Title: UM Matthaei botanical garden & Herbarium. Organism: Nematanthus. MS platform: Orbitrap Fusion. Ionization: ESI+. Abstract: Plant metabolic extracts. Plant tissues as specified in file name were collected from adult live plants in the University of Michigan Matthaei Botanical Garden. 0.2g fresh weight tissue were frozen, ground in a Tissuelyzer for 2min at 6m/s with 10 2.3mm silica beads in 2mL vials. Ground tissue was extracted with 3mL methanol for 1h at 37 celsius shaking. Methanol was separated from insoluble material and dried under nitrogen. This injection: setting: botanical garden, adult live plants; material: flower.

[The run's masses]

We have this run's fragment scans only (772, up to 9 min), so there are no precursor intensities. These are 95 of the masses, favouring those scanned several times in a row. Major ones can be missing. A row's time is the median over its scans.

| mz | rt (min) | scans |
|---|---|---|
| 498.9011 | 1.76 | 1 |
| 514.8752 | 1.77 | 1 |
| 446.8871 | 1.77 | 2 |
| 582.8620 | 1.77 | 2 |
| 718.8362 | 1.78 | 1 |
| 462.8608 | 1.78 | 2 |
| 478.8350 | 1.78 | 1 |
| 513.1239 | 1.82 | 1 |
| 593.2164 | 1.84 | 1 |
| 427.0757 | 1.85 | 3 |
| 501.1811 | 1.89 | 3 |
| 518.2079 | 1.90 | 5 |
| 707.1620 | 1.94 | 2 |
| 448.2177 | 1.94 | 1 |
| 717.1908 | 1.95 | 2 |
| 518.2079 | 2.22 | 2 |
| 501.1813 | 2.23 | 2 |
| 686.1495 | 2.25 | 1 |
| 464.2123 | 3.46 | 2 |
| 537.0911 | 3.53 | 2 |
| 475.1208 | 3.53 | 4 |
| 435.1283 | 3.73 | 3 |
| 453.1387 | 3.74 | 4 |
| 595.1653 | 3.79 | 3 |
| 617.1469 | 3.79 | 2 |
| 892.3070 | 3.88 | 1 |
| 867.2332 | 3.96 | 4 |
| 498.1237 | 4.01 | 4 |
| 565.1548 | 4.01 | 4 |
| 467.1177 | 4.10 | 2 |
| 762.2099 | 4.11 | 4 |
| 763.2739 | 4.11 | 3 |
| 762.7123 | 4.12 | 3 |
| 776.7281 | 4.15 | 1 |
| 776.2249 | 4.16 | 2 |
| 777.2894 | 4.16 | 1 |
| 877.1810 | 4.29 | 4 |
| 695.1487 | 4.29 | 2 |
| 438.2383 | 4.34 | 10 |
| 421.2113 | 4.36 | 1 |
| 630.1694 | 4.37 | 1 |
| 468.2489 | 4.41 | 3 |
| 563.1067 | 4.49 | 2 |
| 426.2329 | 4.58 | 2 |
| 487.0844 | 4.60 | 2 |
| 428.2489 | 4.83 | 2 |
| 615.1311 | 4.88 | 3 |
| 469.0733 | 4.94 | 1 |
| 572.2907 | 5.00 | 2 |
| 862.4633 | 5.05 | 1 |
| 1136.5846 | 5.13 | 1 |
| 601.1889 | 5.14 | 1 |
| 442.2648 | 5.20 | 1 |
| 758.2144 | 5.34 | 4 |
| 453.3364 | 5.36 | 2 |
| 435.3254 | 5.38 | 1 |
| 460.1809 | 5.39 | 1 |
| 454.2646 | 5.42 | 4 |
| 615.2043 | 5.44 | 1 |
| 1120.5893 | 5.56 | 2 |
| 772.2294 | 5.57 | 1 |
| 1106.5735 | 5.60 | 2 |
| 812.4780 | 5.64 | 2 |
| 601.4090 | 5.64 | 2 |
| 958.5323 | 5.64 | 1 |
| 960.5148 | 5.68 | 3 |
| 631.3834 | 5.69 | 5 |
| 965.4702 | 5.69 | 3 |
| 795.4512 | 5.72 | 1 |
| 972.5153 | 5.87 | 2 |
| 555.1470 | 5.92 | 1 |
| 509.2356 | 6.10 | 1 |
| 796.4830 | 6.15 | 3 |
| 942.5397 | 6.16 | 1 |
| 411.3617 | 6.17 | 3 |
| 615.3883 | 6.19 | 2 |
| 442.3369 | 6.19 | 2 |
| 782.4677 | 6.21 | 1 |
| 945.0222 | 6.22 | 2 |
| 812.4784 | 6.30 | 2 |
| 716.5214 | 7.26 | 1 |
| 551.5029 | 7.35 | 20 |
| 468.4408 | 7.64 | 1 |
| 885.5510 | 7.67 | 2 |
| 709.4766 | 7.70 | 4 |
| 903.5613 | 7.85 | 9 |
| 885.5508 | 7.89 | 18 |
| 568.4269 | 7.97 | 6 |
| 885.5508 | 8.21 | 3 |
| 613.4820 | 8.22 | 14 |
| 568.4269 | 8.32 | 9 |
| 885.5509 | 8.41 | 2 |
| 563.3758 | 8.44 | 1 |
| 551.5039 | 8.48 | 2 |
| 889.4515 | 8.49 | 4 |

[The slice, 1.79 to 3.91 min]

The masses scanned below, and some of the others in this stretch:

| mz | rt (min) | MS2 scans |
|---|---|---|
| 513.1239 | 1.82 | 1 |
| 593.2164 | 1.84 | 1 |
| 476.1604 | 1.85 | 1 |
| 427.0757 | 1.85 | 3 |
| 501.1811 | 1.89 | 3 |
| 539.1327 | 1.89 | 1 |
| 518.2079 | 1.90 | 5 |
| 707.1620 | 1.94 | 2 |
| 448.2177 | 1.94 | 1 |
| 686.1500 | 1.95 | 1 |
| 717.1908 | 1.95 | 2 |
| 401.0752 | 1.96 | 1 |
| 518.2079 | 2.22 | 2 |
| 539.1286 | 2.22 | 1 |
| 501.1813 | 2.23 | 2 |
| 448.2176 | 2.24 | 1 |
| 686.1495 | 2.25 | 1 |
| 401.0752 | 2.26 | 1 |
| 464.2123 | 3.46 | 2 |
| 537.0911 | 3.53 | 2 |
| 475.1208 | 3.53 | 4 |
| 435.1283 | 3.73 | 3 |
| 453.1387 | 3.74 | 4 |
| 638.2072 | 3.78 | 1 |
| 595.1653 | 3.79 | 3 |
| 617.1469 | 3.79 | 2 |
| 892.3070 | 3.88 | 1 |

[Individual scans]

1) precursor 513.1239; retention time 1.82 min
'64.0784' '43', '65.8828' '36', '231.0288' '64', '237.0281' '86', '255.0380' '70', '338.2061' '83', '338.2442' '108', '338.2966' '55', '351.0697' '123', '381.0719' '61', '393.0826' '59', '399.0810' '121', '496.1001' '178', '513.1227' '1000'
Best formula C16H31N2O12P as [M+K]+; not identified further.
Annotated peaks:
  381.0719 = C12H23KO9P+
  393.0826 = C12H23KN2O8P+
  496.1001 = C16H28KNO12P+ (NH3 lost)
  513.1227 = C16H31KN2O12P+ (precursor)

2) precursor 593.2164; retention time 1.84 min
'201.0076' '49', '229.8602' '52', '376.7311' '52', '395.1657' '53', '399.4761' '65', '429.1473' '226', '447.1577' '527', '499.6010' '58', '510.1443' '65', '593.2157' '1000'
Ion formula probably C22H38N2NaO15+.
Annotated peaks:
  429.1473 = C16H26N2NaO10+
  447.1577 = C16H28N2NaO11+
  593.2157 = C22H38N2NaO15+ (precursor)
Ranked candidates for C22H38N2O15 [M+Na]+:
  CC(=O)NC1C(OCC2OC(O)C(NC(C)=O)C(OC3OC(C)C(O)C(O)C3O)C2O)OC(CO)C(O)C1O: 39%
  CC(=O)NC1C(CO)OC(OC2C(CO)OC(O)C(NC(C)=O)C2OC2OC(C)C(O)C(O)C2O)C(O)C1O: 6%
  other: 55%

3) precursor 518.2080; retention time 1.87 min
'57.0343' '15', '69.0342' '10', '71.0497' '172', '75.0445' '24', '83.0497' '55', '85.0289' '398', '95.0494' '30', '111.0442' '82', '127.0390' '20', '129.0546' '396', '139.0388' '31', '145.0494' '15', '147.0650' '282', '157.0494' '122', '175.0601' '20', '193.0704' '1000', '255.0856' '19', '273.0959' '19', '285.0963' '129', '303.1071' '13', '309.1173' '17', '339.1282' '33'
Likely formula C19H32O15 ([M+NH4]+, ion C19H36NO15+).
Annotated peaks:
  71.0497 = C4H7O+
  83.0497 = C5H7O+
  85.0289 = C4H5O2+
  111.0442 = C6H7O2+
  129.0546 = C6H9O3+
  147.0650 = C6H11O4+
  157.0494 = C7H9O4+
  193.0704 = C7H13O6+

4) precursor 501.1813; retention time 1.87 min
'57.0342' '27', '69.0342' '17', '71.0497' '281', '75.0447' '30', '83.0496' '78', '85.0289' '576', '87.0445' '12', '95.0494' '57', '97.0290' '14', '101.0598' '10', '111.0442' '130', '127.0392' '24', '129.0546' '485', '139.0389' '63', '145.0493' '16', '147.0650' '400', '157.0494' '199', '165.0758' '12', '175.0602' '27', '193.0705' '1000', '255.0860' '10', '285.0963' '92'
Comes out with scan 3, and the two masses fit one molecule, C19H32O15, as [M+NH4]+ there and [M+H]+ here. The ion is then C19H33O15+.
Annotated peaks:
  71.0497 = C4H7O+
  83.0496 = C5H7O+
  85.0289 = C4H5O2+
  95.0494 = C6H7O+
  111.0442 = C6H7O2+
  129.0546 = C6H9O3+
  139.0389 = C7H7O3+
  147.0650 = C6H11O4+
  157.0494 = C7H9O4+
  193.0705 = C7H13O6+

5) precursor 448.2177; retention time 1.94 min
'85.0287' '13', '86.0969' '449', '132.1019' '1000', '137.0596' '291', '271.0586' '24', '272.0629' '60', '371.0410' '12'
Ion formula probably C20H34NO10+.
Annotated peaks:
  86.0969 = C5H12N+
  132.1019 = C6H14NO2+
  137.0596 = C8H9O2+

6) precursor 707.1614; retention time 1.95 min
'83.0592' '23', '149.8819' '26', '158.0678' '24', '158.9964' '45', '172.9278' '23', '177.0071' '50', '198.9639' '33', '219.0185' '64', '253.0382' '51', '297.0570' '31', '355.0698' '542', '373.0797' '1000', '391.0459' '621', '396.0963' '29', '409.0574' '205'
Composition C35H31O16+; not identified further. This scan alone may not settle the call.

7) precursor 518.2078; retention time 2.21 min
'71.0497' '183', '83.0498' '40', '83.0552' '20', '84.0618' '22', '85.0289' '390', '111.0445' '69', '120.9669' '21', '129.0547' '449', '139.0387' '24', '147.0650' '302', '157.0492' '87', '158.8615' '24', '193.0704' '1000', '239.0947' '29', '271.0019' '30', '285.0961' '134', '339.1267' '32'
Likely formula C19H32O15 ([M+NH4]+, ion C19H36NO15+).
Annotated peaks:
  71.0497 = C4H7O+
  85.0289 = C4H5O2+
  111.0445 = C6H7O2+
  129.0547 = C6H9O3+
  147.0650 = C6H11O4+
  157.0492 = C7H9O4+
  193.0704 = C7H13O6+

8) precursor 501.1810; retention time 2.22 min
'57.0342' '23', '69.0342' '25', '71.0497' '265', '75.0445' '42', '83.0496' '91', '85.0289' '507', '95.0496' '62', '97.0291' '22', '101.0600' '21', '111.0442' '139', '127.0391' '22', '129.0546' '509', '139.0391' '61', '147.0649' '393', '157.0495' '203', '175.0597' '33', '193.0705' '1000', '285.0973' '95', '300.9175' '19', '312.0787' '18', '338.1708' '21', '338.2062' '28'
Appears at about the same time as scan 7, and the two masses fit one molecule, C19H32O15, as [M+NH4]+ there and [M+H]+ here. The ion is then C19H33O15+.
Annotated peaks:
  71.0497 = C4H7O+
  75.0445 = C3H7O2+
  83.0496 = C5H7O+
  85.0289 = C4H5O2+
  95.0496 = C6H7O+
  111.0442 = C6H7O2+
  129.0546 = C6H9O3+
  139.0391 = C7H7O3+
  147.0649 = C6H11O4+
  157.0495 = C7H9O4+
  193.0705 = C7H13O6+

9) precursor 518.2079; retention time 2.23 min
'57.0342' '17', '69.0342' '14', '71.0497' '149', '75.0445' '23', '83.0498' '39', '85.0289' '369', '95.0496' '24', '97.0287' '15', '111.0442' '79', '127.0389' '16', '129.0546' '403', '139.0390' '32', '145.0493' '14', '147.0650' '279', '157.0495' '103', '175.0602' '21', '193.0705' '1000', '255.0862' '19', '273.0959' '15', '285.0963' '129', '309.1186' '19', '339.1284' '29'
Likely formula C19H32O15 ([M+NH4]+, ion C19H36NO15+).
Annotated peaks:
  71.0497 = C4H7O+
  85.0289 = C4H5O2+
  111.0442 = C6H7O2+
  129.0546 = C6H9O3+
  147.0650 = C6H11O4+
  157.0495 = C7H9O4+
  193.0705 = C7H13O6+

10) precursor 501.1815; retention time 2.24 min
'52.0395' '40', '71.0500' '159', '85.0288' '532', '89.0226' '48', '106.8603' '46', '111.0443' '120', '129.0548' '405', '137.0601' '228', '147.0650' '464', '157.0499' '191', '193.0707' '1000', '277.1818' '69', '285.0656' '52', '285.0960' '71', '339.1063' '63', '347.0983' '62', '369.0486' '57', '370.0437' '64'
Elutes with scan 7, and together they fit one molecule, C19H32O15, as [M+NH4]+ there and [M+H]+ here. So this ion is probably C19H33O15+.
Annotated peaks:
  71.0500 = C4H7O+
  85.0288 = C4H5O2+
  89.0226 = C3H5O3+
  111.0443 = C6H7O2+
  129.0548 = C6H9O3+
  137.0601 = C8H9O2+
  147.0650 = C6H11O4+
  157.0499 = C7H9O4+
  193.0707 = C7H13O6+
  339.1063 = C16H19O8+

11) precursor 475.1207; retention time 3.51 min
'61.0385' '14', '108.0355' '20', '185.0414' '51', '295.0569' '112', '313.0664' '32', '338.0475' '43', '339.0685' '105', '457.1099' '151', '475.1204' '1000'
Likely formula C21H24O11 ([M+Na]+, ion C21H24NaO11+).
Annotated peaks:
  185.0414 = C6H10NaO5+
  295.0569 = C15H12NaO5+
  313.0664 = C15H14NaO6+
  339.0685 = C13H16NaO9+
  457.1099 = C21H22NaO10+ (H2O lost)
  475.1204 = C21H24NaO11+ (precursor)

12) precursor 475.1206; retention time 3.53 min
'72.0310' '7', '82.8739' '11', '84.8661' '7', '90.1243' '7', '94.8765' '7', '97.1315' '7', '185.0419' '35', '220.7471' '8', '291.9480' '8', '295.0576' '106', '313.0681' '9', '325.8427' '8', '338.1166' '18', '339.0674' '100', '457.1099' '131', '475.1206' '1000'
Likely formula C21H24O11 ([M+Na]+, ion C21H24NaO11+).
Annotated peaks:
  185.0419 = C6H10NaO5+
  295.0576 = C15H12NaO5+
  313.0681 = C15H14NaO6+
  339.0674 = C13H16NaO9+
  457.1099 = C21H22NaO10+ (H2O lost)
  475.1206 = C21H24NaO11+ (precursor)

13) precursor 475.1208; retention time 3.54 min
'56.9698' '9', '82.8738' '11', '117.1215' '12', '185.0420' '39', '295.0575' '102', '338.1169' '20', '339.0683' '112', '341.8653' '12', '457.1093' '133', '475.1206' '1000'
Likely formula C21H24O11 ([M+Na]+, ion C21H24NaO11+).
Annotated peaks:
  185.0420 = C6H10NaO5+
  295.0575 = C15H12NaO5+
  339.0683 = C13H16NaO9+
  457.1093 = C21H22NaO10+ (H2O lost)
  475.1206 = C21H24NaO11+ (precursor)

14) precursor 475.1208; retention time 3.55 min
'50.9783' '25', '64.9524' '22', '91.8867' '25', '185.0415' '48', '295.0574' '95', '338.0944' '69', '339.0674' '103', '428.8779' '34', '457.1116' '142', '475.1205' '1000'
Likely formula C21H24O11 ([M+Na]+, ion C21H24NaO11+).
Annotated peaks:
  185.0415 = C6H10NaO5+
  295.0574 = C15H12NaO5+
  339.0674 = C13H16NaO9+
  457.1116 = C21H22NaO10+ (H2O lost)
  475.1205 = C21H24NaO11+ (precursor)

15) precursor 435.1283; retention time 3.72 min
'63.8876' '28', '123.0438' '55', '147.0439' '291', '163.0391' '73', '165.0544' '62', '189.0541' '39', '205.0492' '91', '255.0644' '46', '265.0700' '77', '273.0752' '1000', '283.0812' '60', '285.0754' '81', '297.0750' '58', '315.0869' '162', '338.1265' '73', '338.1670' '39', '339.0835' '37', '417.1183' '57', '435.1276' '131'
Composition C21H23O10+; not identified further.
Annotated peaks:
  123.0438 = C7H7O2+
  147.0439 = C9H7O2+
  163.0391 = C9H7O3+
  165.0544 = C9H9O3+
  205.0492 = C11H9O4+
  255.0644 = C15H11O4+
  265.0700 = C13H13O6+
  273.0752 = C15H13O5+
  283.0812 = C13H15O7+
  285.0754 = C16H13O5+
  297.0750 = C17H13O5+
  315.0869 = C17H15O6+
  417.1183 = C21H21O9+ (H2O lost)
  435.1276 = C21H23O10+ (precursor)

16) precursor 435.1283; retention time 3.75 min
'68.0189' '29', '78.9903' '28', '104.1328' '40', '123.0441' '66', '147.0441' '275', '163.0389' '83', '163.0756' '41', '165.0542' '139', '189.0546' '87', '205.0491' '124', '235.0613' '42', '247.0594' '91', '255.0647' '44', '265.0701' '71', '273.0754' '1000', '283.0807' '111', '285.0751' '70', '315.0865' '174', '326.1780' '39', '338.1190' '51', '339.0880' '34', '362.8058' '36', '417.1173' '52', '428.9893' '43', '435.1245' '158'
Composition C21H23O10+; not identified further.
Annotated peaks:
  123.0441 = C7H7O2+
  147.0441 = C9H7O2+
  163.0389 = C9H7O3+
  163.0756 = C10H11O2+
  165.0542 = C9H9O3+
  189.0546 = C11H9O3+
  205.0491 = C11H9O4+
  247.0594 = C13H11O5+
  255.0647 = C15H11O4+
  265.0701 = C13H13O6+
  273.0754 = C15H13O5+
  283.0807 = C13H15O7+
  285.0751 = C16H13O5+
  315.0865 = C17H15O6+
  417.1173 = C21H21O9+ (H2O lost)
  435.1245 = C21H23O10+ (precursor)

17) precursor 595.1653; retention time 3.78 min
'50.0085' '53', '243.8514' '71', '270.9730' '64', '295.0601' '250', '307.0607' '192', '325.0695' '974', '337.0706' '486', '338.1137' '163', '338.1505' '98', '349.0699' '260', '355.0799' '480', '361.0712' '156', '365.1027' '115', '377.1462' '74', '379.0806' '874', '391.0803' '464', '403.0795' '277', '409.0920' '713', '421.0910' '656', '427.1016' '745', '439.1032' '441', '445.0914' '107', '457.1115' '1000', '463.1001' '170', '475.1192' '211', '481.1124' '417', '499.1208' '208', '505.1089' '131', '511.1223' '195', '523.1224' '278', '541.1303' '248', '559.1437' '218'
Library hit: Vicenin 2; C27H30O15; [M+H]+; OC1C(c2c(O)c(C3OC(CO)C(O)C(O)C3O)c(O)c3c(=O)cc(-c4ccc(O)cc4)oc23)OC(CO)C(O)C1O.
Annotated peaks:
  295.0601 = C17H11O5+
  307.0607 = C18H11O5+
  325.0695 = C18H13O6+
  337.0706 = C19H13O6+
  355.0799 = C19H15O7+
  365.1027 = C21H17O6+
  427.1016 = C22H19O9+
  445.0914 = C25H17O8+
  457.1115 = C23H21O10+
  463.1001 = C25H19O9+
  481.1124 = C25H21O10+
  499.1208 = C25H23O11+
  511.1223 = C26H23O11+
  523.1224 = C27H23O11+
  559.1437 = C27H27O13+ (2 H2O lost)

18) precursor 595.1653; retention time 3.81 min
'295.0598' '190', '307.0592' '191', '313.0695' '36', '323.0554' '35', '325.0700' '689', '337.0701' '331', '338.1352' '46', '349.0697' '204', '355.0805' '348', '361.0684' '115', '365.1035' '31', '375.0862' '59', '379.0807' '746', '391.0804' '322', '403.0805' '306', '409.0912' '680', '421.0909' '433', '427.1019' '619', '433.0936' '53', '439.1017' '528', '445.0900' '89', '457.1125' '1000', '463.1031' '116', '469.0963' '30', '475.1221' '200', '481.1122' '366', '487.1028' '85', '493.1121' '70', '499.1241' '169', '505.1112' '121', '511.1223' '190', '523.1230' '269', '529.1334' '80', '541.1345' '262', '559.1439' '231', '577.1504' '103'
Vicenin 2, C27H30O15, [M+H]+, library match (level 2). SMILES c1c(-c2ccc(O)cc2)oc2c(C3OC(CO)C(O)C(O)C3O)c(O)c(C3OC(CO)C(O)C(O)C3O)c(O)c2c1=O.
Annotated peaks:
  295.0598 = C17H11O5+
  307.0592 = C18H11O5+
  313.0695 = C17H13O6+
  325.0700 = C18H13O6+
  337.0701 = C19H13O6+
  355.0805 = C19H15O7+
  365.1035 = C21H17O6+
  427.1019 = C22H19O9+
  433.0936 = C24H17O8+
  457.1125 = C23H21O10+
  463.1031 = C25H19O9+
  481.1122 = C25H21O10+
  493.1121 = C26H21O10+
  499.1241 = C25H23O11+
  505.1112 = C27H21O10+
  511.1223 = C26H23O11+
  523.1230 = C27H23O11+
  541.1345 = C27H25O12+ (3 H2O lost)
  559.1439 = C27H27O13+ (2 H2O lost)

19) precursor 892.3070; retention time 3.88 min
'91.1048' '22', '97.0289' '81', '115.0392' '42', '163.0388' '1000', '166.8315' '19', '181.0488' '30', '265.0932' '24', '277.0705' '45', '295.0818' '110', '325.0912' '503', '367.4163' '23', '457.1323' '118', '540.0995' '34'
Ion formula probably C38H54NO23+.
Annotated peaks:
  97.0289 = C5H5O2+
  115.0392 = C5H7O3+
  163.0388 = C9H7O3+
  277.0705 = C14H13O6+
  295.0818 = C14H15O7+
  325.0912 = C15H17O8+
  457.1323 = C20H25O12+

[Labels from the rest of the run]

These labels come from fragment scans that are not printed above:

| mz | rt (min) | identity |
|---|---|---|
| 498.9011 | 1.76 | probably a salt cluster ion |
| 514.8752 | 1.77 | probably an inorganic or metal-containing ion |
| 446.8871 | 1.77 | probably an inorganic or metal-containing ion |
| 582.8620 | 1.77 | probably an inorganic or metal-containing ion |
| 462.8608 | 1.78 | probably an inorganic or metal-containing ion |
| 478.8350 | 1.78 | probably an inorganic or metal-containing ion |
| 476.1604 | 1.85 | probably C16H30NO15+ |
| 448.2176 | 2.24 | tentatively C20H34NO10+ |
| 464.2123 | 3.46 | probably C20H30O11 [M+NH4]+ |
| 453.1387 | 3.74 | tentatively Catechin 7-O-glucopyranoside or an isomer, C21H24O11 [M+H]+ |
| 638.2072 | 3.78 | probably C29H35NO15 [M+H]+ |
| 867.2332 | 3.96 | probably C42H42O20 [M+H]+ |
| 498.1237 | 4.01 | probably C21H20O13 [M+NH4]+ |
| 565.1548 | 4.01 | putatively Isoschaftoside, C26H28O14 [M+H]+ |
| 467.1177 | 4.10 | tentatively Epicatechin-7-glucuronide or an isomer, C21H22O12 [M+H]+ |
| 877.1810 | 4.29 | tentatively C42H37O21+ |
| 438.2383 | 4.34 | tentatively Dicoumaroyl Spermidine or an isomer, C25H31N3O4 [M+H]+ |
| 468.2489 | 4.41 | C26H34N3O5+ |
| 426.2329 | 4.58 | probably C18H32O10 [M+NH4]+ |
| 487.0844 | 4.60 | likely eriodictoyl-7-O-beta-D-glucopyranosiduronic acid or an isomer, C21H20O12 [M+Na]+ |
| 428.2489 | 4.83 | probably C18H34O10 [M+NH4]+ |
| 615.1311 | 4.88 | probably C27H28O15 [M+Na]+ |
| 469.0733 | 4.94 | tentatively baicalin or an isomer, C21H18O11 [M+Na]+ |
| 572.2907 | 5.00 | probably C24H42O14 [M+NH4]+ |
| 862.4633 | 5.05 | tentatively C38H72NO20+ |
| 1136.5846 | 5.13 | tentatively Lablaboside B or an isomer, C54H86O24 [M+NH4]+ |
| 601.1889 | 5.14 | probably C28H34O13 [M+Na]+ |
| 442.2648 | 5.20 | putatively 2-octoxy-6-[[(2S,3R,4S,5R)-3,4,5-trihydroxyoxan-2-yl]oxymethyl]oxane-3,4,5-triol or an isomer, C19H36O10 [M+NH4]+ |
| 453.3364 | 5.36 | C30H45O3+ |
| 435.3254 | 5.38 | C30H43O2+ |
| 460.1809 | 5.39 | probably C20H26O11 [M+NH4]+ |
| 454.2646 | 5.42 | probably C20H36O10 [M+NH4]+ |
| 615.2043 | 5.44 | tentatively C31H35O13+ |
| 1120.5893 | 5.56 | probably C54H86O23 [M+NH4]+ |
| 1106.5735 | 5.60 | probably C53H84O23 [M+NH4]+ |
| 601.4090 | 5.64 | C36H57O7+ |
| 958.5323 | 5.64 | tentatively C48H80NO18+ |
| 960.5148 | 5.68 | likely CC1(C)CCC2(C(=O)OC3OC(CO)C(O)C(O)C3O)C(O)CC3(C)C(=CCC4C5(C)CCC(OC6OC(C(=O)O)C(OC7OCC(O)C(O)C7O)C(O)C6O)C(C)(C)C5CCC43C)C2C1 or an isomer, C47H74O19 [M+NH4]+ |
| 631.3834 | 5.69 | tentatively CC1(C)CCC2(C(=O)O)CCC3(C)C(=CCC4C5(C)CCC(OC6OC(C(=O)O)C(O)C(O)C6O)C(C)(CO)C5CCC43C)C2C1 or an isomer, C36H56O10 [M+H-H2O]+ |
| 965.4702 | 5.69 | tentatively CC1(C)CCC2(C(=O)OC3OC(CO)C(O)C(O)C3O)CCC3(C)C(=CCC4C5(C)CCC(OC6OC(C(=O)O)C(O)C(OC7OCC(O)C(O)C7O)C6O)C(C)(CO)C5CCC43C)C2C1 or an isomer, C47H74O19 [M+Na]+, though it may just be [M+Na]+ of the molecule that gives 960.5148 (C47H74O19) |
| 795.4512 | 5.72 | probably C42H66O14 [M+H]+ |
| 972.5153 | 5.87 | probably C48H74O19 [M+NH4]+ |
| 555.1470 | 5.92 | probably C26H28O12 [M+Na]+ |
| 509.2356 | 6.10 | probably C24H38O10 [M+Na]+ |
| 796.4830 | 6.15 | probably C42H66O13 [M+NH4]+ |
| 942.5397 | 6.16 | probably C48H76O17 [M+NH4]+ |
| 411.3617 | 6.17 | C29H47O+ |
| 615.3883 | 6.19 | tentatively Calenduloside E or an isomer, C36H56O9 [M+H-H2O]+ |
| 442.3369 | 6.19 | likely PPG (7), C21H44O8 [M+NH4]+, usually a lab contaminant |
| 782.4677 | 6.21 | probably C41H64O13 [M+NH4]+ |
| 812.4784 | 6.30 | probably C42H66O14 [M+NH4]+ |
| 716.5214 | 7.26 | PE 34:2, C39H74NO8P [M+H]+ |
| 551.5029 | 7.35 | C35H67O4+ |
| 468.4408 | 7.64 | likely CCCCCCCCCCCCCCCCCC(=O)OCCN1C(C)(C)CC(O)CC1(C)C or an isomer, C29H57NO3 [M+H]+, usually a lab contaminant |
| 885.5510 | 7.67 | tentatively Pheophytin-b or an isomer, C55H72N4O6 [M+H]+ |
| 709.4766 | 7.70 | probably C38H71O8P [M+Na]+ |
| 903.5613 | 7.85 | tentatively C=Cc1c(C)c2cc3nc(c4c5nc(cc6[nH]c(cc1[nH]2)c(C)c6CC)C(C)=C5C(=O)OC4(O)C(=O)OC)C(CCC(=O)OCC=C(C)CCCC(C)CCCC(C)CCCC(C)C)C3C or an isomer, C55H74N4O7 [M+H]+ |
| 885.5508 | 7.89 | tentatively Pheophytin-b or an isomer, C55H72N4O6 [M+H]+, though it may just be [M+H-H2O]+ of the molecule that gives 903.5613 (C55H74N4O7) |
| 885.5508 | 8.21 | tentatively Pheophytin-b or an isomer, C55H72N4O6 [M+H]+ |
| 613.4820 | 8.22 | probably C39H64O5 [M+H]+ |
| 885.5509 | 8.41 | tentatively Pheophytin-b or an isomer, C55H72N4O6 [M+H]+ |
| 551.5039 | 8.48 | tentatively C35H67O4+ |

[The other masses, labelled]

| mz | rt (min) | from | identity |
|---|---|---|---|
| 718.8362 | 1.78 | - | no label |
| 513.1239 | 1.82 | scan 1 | probably C16H31N2O12P [M+K]+ |
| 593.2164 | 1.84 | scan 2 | tentatively C22H38N2NaO15+ |
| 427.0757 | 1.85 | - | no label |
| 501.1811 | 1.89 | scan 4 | probably C19H32O15 [M+H]+ |
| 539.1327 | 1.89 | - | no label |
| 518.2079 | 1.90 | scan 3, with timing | probably [M+NH4]+ of the molecule that gives 501.1811 (C19H32O15) |
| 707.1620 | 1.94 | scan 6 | probably C35H31O16+ |
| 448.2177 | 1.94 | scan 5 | tentatively C20H34NO10+ |
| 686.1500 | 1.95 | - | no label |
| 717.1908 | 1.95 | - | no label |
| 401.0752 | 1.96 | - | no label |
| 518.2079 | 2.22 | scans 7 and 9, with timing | probably [M+NH4]+ of the molecule that gives 501.1813 (C19H32O15) |
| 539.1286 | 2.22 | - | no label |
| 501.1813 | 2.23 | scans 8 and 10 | probably C19H32O15 [M+H]+ |
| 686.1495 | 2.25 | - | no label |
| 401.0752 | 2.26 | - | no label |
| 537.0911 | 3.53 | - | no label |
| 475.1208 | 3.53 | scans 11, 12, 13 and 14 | probably C21H24O11 [M+Na]+ |
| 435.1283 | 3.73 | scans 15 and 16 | C21H23O10+ |
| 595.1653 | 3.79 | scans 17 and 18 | putatively Vicenin 2, C27H30O15 [M+H]+ |
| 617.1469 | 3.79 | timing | probably [M+Na]+ of the molecule that gives 595.1653 (putatively Vicenin 2) |
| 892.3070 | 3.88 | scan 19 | tentatively C38H54NO23+ |
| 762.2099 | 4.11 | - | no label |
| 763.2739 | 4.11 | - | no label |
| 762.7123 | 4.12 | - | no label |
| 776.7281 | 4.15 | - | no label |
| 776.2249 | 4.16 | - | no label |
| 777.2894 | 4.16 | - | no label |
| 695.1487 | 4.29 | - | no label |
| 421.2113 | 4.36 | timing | probably [M+H-NH3]+ of the molecule that gives 438.2383 (tentatively Dicoumaroyl Spermidine or an isomer) |
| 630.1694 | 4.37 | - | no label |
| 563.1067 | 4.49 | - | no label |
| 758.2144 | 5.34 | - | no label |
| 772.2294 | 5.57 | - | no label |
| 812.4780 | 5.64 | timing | probably [M+NH4]+ of the molecule that gives 795.4512 (C42H66O14) |
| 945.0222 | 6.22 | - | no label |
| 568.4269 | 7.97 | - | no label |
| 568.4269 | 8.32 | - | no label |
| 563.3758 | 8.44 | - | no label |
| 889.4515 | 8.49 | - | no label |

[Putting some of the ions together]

- At 1.89 min, 2 masses probably come from one molecule, C19H32O15: 501.1811 [M+H]+ and 518.2079 [M+NH4]+.
- At 2.23 min, 2 masses probably come from one molecule, C19H32O15: 501.1813 [M+H]+ and 518.2079 [M+NH4]+.
- At 3.79 min, 2 masses probably come from one molecule, putatively Vicenin 2 (C27H30O15): 595.1653 [M+H]+ and 617.1469 [M+Na]+.
- At 4.34 min, 2 masses probably come from one molecule, tentatively Dicoumaroyl Spermidine or an isomer (C25H31N3O4): 438.2383 [M+H]+ and 421.2113 [M+H-NH3]+.
- At 5.72 min, 2 masses probably come from one molecule, C42H66O14: 795.4512 [M+H]+ and 812.4780 [M+NH4]+.